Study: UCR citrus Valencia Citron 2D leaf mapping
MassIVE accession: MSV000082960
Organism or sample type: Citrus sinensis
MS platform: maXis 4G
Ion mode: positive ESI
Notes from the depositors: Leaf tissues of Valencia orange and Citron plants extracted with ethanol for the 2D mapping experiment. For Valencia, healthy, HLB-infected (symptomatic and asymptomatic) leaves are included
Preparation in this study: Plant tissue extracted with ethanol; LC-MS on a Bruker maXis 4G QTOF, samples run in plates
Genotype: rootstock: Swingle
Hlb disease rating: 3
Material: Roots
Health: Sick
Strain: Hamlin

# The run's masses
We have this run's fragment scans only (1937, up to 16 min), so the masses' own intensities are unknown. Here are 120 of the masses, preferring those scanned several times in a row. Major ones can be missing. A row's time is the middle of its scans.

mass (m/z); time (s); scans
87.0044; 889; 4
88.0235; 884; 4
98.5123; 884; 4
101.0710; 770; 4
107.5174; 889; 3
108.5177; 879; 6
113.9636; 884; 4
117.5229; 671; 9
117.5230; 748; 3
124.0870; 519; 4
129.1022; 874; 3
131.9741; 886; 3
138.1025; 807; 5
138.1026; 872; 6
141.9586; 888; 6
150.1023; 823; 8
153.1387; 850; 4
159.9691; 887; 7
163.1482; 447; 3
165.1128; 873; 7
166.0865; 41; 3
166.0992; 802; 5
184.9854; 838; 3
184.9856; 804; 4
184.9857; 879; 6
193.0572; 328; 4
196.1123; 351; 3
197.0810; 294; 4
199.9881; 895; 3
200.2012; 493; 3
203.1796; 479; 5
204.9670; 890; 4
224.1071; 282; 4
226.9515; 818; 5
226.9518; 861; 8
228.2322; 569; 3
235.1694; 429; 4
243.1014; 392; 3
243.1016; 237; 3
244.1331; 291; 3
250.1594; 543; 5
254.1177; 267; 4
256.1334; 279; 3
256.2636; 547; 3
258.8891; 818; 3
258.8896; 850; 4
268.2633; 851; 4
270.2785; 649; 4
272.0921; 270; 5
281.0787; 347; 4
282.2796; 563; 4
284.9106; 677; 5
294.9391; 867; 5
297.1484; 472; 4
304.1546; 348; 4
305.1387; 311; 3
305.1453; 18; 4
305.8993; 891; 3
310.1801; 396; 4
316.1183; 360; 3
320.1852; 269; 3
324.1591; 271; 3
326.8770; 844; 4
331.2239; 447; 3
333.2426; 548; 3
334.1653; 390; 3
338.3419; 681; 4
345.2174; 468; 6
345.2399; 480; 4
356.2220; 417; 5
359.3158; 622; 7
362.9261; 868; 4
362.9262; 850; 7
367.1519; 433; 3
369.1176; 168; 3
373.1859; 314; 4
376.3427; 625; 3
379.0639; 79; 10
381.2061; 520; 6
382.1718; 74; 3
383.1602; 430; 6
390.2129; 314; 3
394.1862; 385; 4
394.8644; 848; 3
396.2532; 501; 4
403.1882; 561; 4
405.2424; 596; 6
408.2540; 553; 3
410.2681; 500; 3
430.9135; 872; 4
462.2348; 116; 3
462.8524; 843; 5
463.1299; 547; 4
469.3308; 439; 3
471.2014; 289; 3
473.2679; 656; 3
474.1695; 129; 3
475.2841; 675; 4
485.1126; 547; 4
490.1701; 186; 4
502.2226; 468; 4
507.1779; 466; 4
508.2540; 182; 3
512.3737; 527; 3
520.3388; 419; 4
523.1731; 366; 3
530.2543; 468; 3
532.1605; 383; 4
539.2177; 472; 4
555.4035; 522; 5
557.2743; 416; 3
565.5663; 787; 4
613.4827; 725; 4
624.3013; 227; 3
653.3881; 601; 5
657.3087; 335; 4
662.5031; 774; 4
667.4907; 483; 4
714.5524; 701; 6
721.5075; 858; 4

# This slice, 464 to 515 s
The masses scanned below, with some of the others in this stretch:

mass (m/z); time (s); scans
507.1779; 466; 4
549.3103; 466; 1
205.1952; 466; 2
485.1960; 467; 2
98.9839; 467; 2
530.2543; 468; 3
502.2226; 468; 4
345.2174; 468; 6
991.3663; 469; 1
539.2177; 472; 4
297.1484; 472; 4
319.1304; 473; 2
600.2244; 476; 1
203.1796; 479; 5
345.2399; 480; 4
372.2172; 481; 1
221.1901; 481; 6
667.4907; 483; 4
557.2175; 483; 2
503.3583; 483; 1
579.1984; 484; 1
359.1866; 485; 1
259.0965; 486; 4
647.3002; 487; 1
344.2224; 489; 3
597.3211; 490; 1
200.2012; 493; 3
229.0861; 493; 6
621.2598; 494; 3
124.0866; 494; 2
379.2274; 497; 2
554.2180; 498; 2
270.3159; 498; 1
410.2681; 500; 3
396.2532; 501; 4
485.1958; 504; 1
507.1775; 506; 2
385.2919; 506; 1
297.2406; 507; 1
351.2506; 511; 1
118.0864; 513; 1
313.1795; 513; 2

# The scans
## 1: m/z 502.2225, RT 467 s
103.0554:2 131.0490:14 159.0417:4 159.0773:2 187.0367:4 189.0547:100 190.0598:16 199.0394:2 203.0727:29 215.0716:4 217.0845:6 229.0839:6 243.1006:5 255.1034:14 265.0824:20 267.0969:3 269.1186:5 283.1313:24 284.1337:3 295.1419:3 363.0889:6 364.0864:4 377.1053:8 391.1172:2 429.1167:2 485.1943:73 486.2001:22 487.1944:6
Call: The ion is C30H32NO6+. Likely class: Coumarins and derivatives.
Peaks: 485.1943: C30H29O6+ | 363.0889: C21H15O6+ | 283.1313: C18H19O3+ | 269.1186: C17H17O3+ | 243.1006: C15H15O3+ | 229.0839: C14H13O3+ | 217.0845: C13H13O3+ | 215.0716: C13H11O3+ | 189.0547: C11H9O3+ | 131.0490: C9H7O+

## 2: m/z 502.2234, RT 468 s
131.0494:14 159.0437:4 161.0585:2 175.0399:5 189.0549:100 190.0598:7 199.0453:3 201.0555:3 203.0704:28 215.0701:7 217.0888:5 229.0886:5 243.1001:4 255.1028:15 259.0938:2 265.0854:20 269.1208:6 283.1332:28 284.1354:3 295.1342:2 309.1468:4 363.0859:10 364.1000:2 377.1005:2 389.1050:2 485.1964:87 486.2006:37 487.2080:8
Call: Ion C30H32NO6+, likely [M+NH4]+ of C30H28O6; structure open.
Peaks: 485.1964: C30H29O6+ | 363.0859: C21H15O6+ | 283.1332: C18H19O3+ | 265.0854: C17H13O3+ | 255.1028: C16H15O3+ | 215.0701: C13H11O3+ | 203.0704: C12H11O3+ | 189.0549: C11H9O3+ | 175.0399: C10H7O3+ | 159.0437: C10H7O2+ | 131.0494: C9H7O+

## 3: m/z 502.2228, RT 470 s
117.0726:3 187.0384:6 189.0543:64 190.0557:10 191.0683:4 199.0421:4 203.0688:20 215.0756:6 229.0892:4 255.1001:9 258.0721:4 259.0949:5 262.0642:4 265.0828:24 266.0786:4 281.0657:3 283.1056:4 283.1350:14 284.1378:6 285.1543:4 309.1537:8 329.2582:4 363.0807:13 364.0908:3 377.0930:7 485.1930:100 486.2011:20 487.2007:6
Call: Ion C30H32NO6+, likely [M+NH4]+ of C30H28O6; structure open.
Peaks: 485.1930: C30H29O6+ | 259.0949: C15H15O4+ | 255.1001: C16H15O3+ | 203.0688: C12H11O3+ | 191.0683: C11H11O3+ | 189.0543: C11H9O3+ | 187.0384: C11H7O3+

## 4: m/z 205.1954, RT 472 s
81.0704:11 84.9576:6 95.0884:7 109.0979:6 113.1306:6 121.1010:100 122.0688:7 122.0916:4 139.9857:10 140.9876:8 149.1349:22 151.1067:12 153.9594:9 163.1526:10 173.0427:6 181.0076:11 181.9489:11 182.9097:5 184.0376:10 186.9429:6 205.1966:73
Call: The ion is C15H25+.
Peaks: 205.1966: C15H25+ (precursor) | 121.1010: C9H13+ | 81.0704: C6H9+

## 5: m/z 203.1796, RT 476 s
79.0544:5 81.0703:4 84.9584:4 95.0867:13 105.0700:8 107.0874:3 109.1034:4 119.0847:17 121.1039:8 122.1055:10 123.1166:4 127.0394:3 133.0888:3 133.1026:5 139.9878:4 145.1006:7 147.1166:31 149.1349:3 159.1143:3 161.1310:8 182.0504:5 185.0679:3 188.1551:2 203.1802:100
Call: The ion is C15H23+.
Peaks: 203.1802: C15H23+ (precursor) | 161.1310: C12H17+ | 147.1166: C11H15+ | 145.1006: C11H13+ | 123.1166: C9H15+ | 119.0847: C9H11+ | 105.0700: C8H9+ | 95.0867: C7H11+ | 81.0703: C6H9+ | 79.0544: C6H7+

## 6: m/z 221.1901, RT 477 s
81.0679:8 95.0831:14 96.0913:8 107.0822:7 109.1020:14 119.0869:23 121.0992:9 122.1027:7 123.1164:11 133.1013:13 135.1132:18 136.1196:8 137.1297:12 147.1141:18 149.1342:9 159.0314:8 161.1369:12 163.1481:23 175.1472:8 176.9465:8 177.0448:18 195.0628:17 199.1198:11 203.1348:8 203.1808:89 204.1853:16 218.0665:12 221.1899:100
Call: The ion is C15H25O+.
Peaks: 221.1899: C15H25O+ (precursor) | 203.1808: C15H23+ | 175.1472: C13H19+ | 163.1481: C12H19+ | 133.1013: C10H13+ | 123.1164: C9H15+ | 119.0869: C9H11+ | 109.1020: C8H13+
Structure candidates for C15H24O [M+H]+, most likely first: b-Caryophyllene oxide, C=C1CCC2OC2(C)CCC2C1CC2(C)C: 0.25 | C=C1CC2C(CCC3(C)OC3C1)CC2(C)C: 0.04 | something else: 0.71

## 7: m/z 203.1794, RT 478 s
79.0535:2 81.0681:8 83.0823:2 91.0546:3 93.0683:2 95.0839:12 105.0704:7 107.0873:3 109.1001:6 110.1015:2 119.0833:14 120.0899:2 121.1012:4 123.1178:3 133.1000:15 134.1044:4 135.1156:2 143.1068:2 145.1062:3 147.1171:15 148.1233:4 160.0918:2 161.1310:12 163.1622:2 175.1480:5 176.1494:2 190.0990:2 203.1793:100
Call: The ion is C15H23+.
Peaks: 203.1793: C15H23+ (precursor) | 175.1480: C13H19+ | 161.1310: C12H17+ | 147.1171: C11H15+ | 135.1156: C10H15+ | 133.1000: C10H13+ | 123.1178: C9H15+ | 121.1012: C9H13+ | 109.1001: C8H13+ | 105.0704: C8H9+ | 95.0839: C7H11+ | 93.0683: C7H9+ | 91.0546: C7H7+ | 79.0535: C6H7+

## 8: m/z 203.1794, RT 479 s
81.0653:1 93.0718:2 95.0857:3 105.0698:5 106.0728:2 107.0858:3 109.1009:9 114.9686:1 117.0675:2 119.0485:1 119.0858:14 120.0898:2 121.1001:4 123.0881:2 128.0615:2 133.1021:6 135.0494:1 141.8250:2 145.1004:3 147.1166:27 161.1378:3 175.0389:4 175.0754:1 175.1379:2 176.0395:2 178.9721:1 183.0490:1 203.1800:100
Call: The ion is C15H23+.
Peaks: 203.1800: C15H23+ (precursor) | 147.1166: C11H15+ | 145.1004: C11H13+ | 133.1021: C10H13+ | 121.1001: C9H13+ | 119.0858: C9H11+ | 109.1009: C8H13+ | 107.0858: C8H11+ | 105.0698: C8H9+ | 95.0857: C7H11+

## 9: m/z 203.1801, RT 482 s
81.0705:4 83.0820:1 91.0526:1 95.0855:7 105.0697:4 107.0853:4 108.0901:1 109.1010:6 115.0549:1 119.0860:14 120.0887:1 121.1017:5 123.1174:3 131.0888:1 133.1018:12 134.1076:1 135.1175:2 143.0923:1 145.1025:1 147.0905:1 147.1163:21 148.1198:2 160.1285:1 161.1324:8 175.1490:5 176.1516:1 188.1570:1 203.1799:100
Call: The ion is C15H23+.
Peaks: 203.1799: C15H23+ (precursor) | 175.1490: C13H19+ | 161.1324: C12H17+ | 147.1163: C11H15+ | 145.1025: C11H13+ | 135.1175: C10H15+ | 133.1018: C10H13+ | 123.1174: C9H15+ | 121.1017: C9H13+ | 119.0860: C9H11+ | 109.1010: C8H13+ | 107.0853: C8H11+ | 105.0697: C8H9+ | 95.0855: C7H11+ | 81.0705: C6H9+

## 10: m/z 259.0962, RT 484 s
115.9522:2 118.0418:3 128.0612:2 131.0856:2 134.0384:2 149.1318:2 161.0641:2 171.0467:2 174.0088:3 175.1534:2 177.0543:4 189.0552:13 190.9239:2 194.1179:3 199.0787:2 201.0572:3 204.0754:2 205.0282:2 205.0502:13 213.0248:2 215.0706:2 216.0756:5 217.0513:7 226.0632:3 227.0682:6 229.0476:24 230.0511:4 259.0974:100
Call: Ion C15H15O4+, likely [M+H]+ of C15H14O4; structure open.
Peaks: 259.0974: C15H15O4+ (precursor) | 229.0476: C13H9O4+ | 227.0682: C14H11O3+ | 217.0513: C12H9O4+ | 215.0706: C13H11O3+ | 205.0502: C11H9O4+ | 189.0552: C11H9O3+ | 177.0543: C10H9O3+ | 131.0856: C10H11+

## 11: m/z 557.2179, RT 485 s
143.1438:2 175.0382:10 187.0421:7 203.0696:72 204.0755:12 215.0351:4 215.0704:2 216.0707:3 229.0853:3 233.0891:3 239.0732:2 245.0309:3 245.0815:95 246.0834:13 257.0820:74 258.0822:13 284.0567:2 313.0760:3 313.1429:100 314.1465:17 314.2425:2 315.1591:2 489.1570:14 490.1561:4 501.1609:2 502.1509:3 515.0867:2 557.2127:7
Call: Ion C33H33O8+, likely [M+H]+ of C33H32O8; structure open. Likely class: Coumarins and derivatives.
Peaks: 557.2127: C33H33O8+ (precursor) | 489.1570: C28H25O8+ | 313.1429: C19H21O4+ | 257.0820: C15H13O4+ | 245.0815: C14H13O4+ | 203.0696: C12H11O3+ | 175.0382: C10H7O3+
Structure candidates for C33H32O8 [M+H]+, most likely first: C=CC(C)(C)c1c2c(c(OC3c4c(ccc5ccc(=O)oc45)OC(C)(C)C3O)c3ccc(=O)oc13)C=CC(C)(C)O2: 0.19 | something else: 0.81

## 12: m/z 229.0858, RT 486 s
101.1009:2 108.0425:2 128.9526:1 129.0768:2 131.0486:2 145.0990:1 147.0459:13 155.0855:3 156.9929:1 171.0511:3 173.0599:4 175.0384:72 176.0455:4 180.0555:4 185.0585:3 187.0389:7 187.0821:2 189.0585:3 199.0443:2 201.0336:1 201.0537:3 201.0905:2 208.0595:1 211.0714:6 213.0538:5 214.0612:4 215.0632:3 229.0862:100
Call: The ion is C14H13O3+.
Peaks: 229.0862: C14H13O3+ (precursor) | 213.0538: C13H9O3+ | 201.0537: C12H9O3+ | 187.0389: C11H7O3+ | 185.0585: C12H9O2+ | 175.0384: C10H7O3+ | 173.0599: C11H9O2+

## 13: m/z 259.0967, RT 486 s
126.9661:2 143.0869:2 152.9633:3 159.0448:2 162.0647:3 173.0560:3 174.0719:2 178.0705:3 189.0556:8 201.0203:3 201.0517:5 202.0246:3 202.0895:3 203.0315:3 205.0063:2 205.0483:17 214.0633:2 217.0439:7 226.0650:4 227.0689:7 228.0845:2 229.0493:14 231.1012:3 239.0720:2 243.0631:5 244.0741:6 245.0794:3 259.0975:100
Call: The ion is C15H15O4+.
Peaks: 259.0975: C15H15O4+ (precursor) | 245.0794: C14H13O4+ | 243.0631: C14H11O4+ | 231.1012: C14H15O3+ | 229.0493: C13H9O4+ | 227.0689: C14H11O3+ | 205.0483: C11H9O4+ | 189.0556: C11H9O3+ | 159.0448: C10H7O2+ | 143.0869: C11H11+

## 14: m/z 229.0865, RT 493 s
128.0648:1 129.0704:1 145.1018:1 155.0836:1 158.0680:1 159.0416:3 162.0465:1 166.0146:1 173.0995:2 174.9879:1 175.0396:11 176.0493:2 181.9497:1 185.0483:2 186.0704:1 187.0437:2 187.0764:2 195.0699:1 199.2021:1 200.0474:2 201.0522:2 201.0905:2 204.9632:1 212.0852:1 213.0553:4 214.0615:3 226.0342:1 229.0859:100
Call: The ion is C14H13O3+.
Peaks: 229.0859: C14H13O3+ (precursor) | 213.0553: C13H9O3+ | 201.0905: C13H13O2+ | 187.0764: C12H11O2+ | 175.0396: C10H7O3+ | 145.1018: C11H13+ | 129.0704: C10H9+
Structure candidates for C14H12O3 [M+H]+, most likely first: Seselin, CC1(C)C=Cc2c(ccc3ccc(=O)oc23)O1: 0.18 | 2-prop-1-en-2-yl-2,3-dihydrofuro[2,3-g]chromen-6-one, C=C(C)C1Cc2cc3oc(=O)ccc3cc2O1: 0.11 | angenomalin, C=C(C)C1Cc2c(ccc3ccc(=O)oc23)O1: 0.06 | something else: 0.65

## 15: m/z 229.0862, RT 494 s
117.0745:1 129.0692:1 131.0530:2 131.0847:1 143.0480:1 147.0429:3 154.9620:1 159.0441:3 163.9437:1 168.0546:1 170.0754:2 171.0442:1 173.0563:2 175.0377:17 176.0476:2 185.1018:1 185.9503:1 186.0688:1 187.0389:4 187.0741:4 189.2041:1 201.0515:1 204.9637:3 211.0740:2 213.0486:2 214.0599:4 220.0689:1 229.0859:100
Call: Ion C14H13O3+, likely [M+H]+ of C14H12O3; structure open.
Peaks: 229.0859: C14H13O3+ (precursor) | 211.0740: C14H11O2+ | 187.0741: C12H11O2+ | 187.0389: C11H7O3+ | 175.0377: C10H7O3+ | 171.0442: C11H7O2+ | 159.0441: C10H7O2+ | 147.0429: C9H7O2+ | 143.0480: C10H7O+ | 131.0847: C10H11+ | 129.0692: C10H9+
Structure candidates for C14H12O3 [M+H]+, most likely first: Seselin, CC1(C)C=Cc2c(ccc3ccc(=O)oc23)O1: 0.18 | Xanthyletin, CC1(C)C=Cc2cc3ccc(=O)oc3cc2O1: 0.11 | something else: 0.71

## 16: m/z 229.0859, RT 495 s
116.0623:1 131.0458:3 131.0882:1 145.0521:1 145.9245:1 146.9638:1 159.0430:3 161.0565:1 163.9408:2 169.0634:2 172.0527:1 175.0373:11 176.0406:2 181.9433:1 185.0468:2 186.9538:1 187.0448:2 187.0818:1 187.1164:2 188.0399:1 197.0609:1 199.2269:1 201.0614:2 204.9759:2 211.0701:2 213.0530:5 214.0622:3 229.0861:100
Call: The ion is C14H13O3+.
Peaks: 229.0861: C14H13O3+ (precursor) | 213.0530: C13H9O3+ | 197.0609: C13H9O2+ | 175.0373: C10H7O3+ | 169.0634: C12H9O+ | 159.0430: C10H7O2+
Structure candidates, most likely first: Marmesin, CC(C)(O)C1Cc2cc3ccc(=O)oc3cc2O1 as [M+H-H2O]+: 0.25 | Seselin, CC1(C)C=Cc2c(ccc3ccc(=O)oc23)O1 as [M+H]+: 0.09 | something else: 0.66

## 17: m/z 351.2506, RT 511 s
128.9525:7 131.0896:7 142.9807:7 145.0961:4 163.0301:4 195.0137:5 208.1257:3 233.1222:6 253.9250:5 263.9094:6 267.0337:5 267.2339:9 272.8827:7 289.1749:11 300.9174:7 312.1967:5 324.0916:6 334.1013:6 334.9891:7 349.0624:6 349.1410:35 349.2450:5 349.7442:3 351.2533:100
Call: The ion is C19H36NaO4+. Another ion of the same compound would help confirm this.

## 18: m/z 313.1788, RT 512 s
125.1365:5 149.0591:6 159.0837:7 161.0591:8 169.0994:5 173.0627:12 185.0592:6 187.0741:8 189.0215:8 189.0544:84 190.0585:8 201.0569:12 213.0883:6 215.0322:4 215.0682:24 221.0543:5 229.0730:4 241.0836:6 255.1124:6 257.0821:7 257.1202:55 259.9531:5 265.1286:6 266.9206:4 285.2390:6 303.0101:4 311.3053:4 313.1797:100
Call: Ion C20H25O3+, likely [M+H]+ of C20H24O3; structure open.
Peaks: 313.1797: C20H25O3+ (precursor) | 241.0836: C15H13O3+ | 215.0682: C13H11O3+ | 189.0544: C11H9O3+ | 187.0741: C12H11O2+ | 185.0592: C12H9O2+ | 161.0591: C10H9O2+ | 149.0591: C9H9O2+

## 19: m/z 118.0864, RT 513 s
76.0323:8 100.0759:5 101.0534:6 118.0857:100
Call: The ion is C5H12NO2+.

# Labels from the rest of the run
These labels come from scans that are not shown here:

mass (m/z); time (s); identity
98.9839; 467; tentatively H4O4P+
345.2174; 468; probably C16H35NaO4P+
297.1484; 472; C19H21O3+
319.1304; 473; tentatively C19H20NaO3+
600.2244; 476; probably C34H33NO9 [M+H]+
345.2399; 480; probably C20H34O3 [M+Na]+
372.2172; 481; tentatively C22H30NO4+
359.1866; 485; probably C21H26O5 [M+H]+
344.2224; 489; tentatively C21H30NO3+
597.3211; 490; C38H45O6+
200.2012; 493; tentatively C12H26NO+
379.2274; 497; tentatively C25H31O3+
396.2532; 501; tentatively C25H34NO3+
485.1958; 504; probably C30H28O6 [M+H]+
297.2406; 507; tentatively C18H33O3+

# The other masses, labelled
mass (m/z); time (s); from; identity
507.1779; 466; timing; probably [M+Na]+ of the molecule that gives 502.2226 (C30H28O6)
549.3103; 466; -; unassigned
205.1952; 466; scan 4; C15H25+
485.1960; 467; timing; probably [M+H]+ of the molecule that gives 502.2226 (C30H28O6)
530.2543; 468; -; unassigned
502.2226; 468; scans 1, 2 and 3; probably C30H28O6 [M+NH4]+
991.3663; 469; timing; probably [2M+Na]+ of the molecule that gives 502.2226 (C30H28O6)
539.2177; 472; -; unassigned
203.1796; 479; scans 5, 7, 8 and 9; C15H23+
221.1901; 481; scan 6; C15H25O+
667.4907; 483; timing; probably [2M+Na]+ of the molecule that gives 345.2399 (C20H34O3)
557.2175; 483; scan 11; probably C33H32O8 [M+H]+
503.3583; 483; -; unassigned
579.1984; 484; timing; probably [M+Na]+ of the molecule that gives 557.2175 (C33H32O8)
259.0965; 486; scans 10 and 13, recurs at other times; probably C15H14O4 [M+H]+ (perhaps background, or a peak's tail)
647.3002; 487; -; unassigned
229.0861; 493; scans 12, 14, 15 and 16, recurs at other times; probably C14H12O3 [M+H]+ (perhaps background, or a peak's tail)
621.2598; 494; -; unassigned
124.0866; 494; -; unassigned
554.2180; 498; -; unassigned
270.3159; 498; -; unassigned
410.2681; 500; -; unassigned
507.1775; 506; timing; probably [M+Na]+ of the molecule that gives 485.1958 (C30H28O6)
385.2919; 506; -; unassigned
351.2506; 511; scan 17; probably C19H36NaO4+
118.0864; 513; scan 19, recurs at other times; probably C5H12NO2+ (perhaps background, or a peak's tail)
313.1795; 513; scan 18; probably C20H24O3 [M+H]+

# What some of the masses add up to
- At 468 s, 4 masses probably come from one molecule, C30H28O6: 502.2226 [M+NH4]+, 485.1960 [M+H]+, 507.1779 [M+Na]+ and 991.3663 [2M+Na]+.
- At 480 s, 2 masses probably come from one molecule, C20H34O3: 345.2399 [M+Na]+ and 667.4907 [2M+Na]+.
- At 483 s, 2 masses probably come from one molecule, C33H32O8: 557.2175 [M+H]+ and 579.1984 [M+Na]+.
- At 504 s, 2 masses probably come from one molecule, C30H28O6: 485.1958 [M+H]+ and 507.1775 [M+Na]+.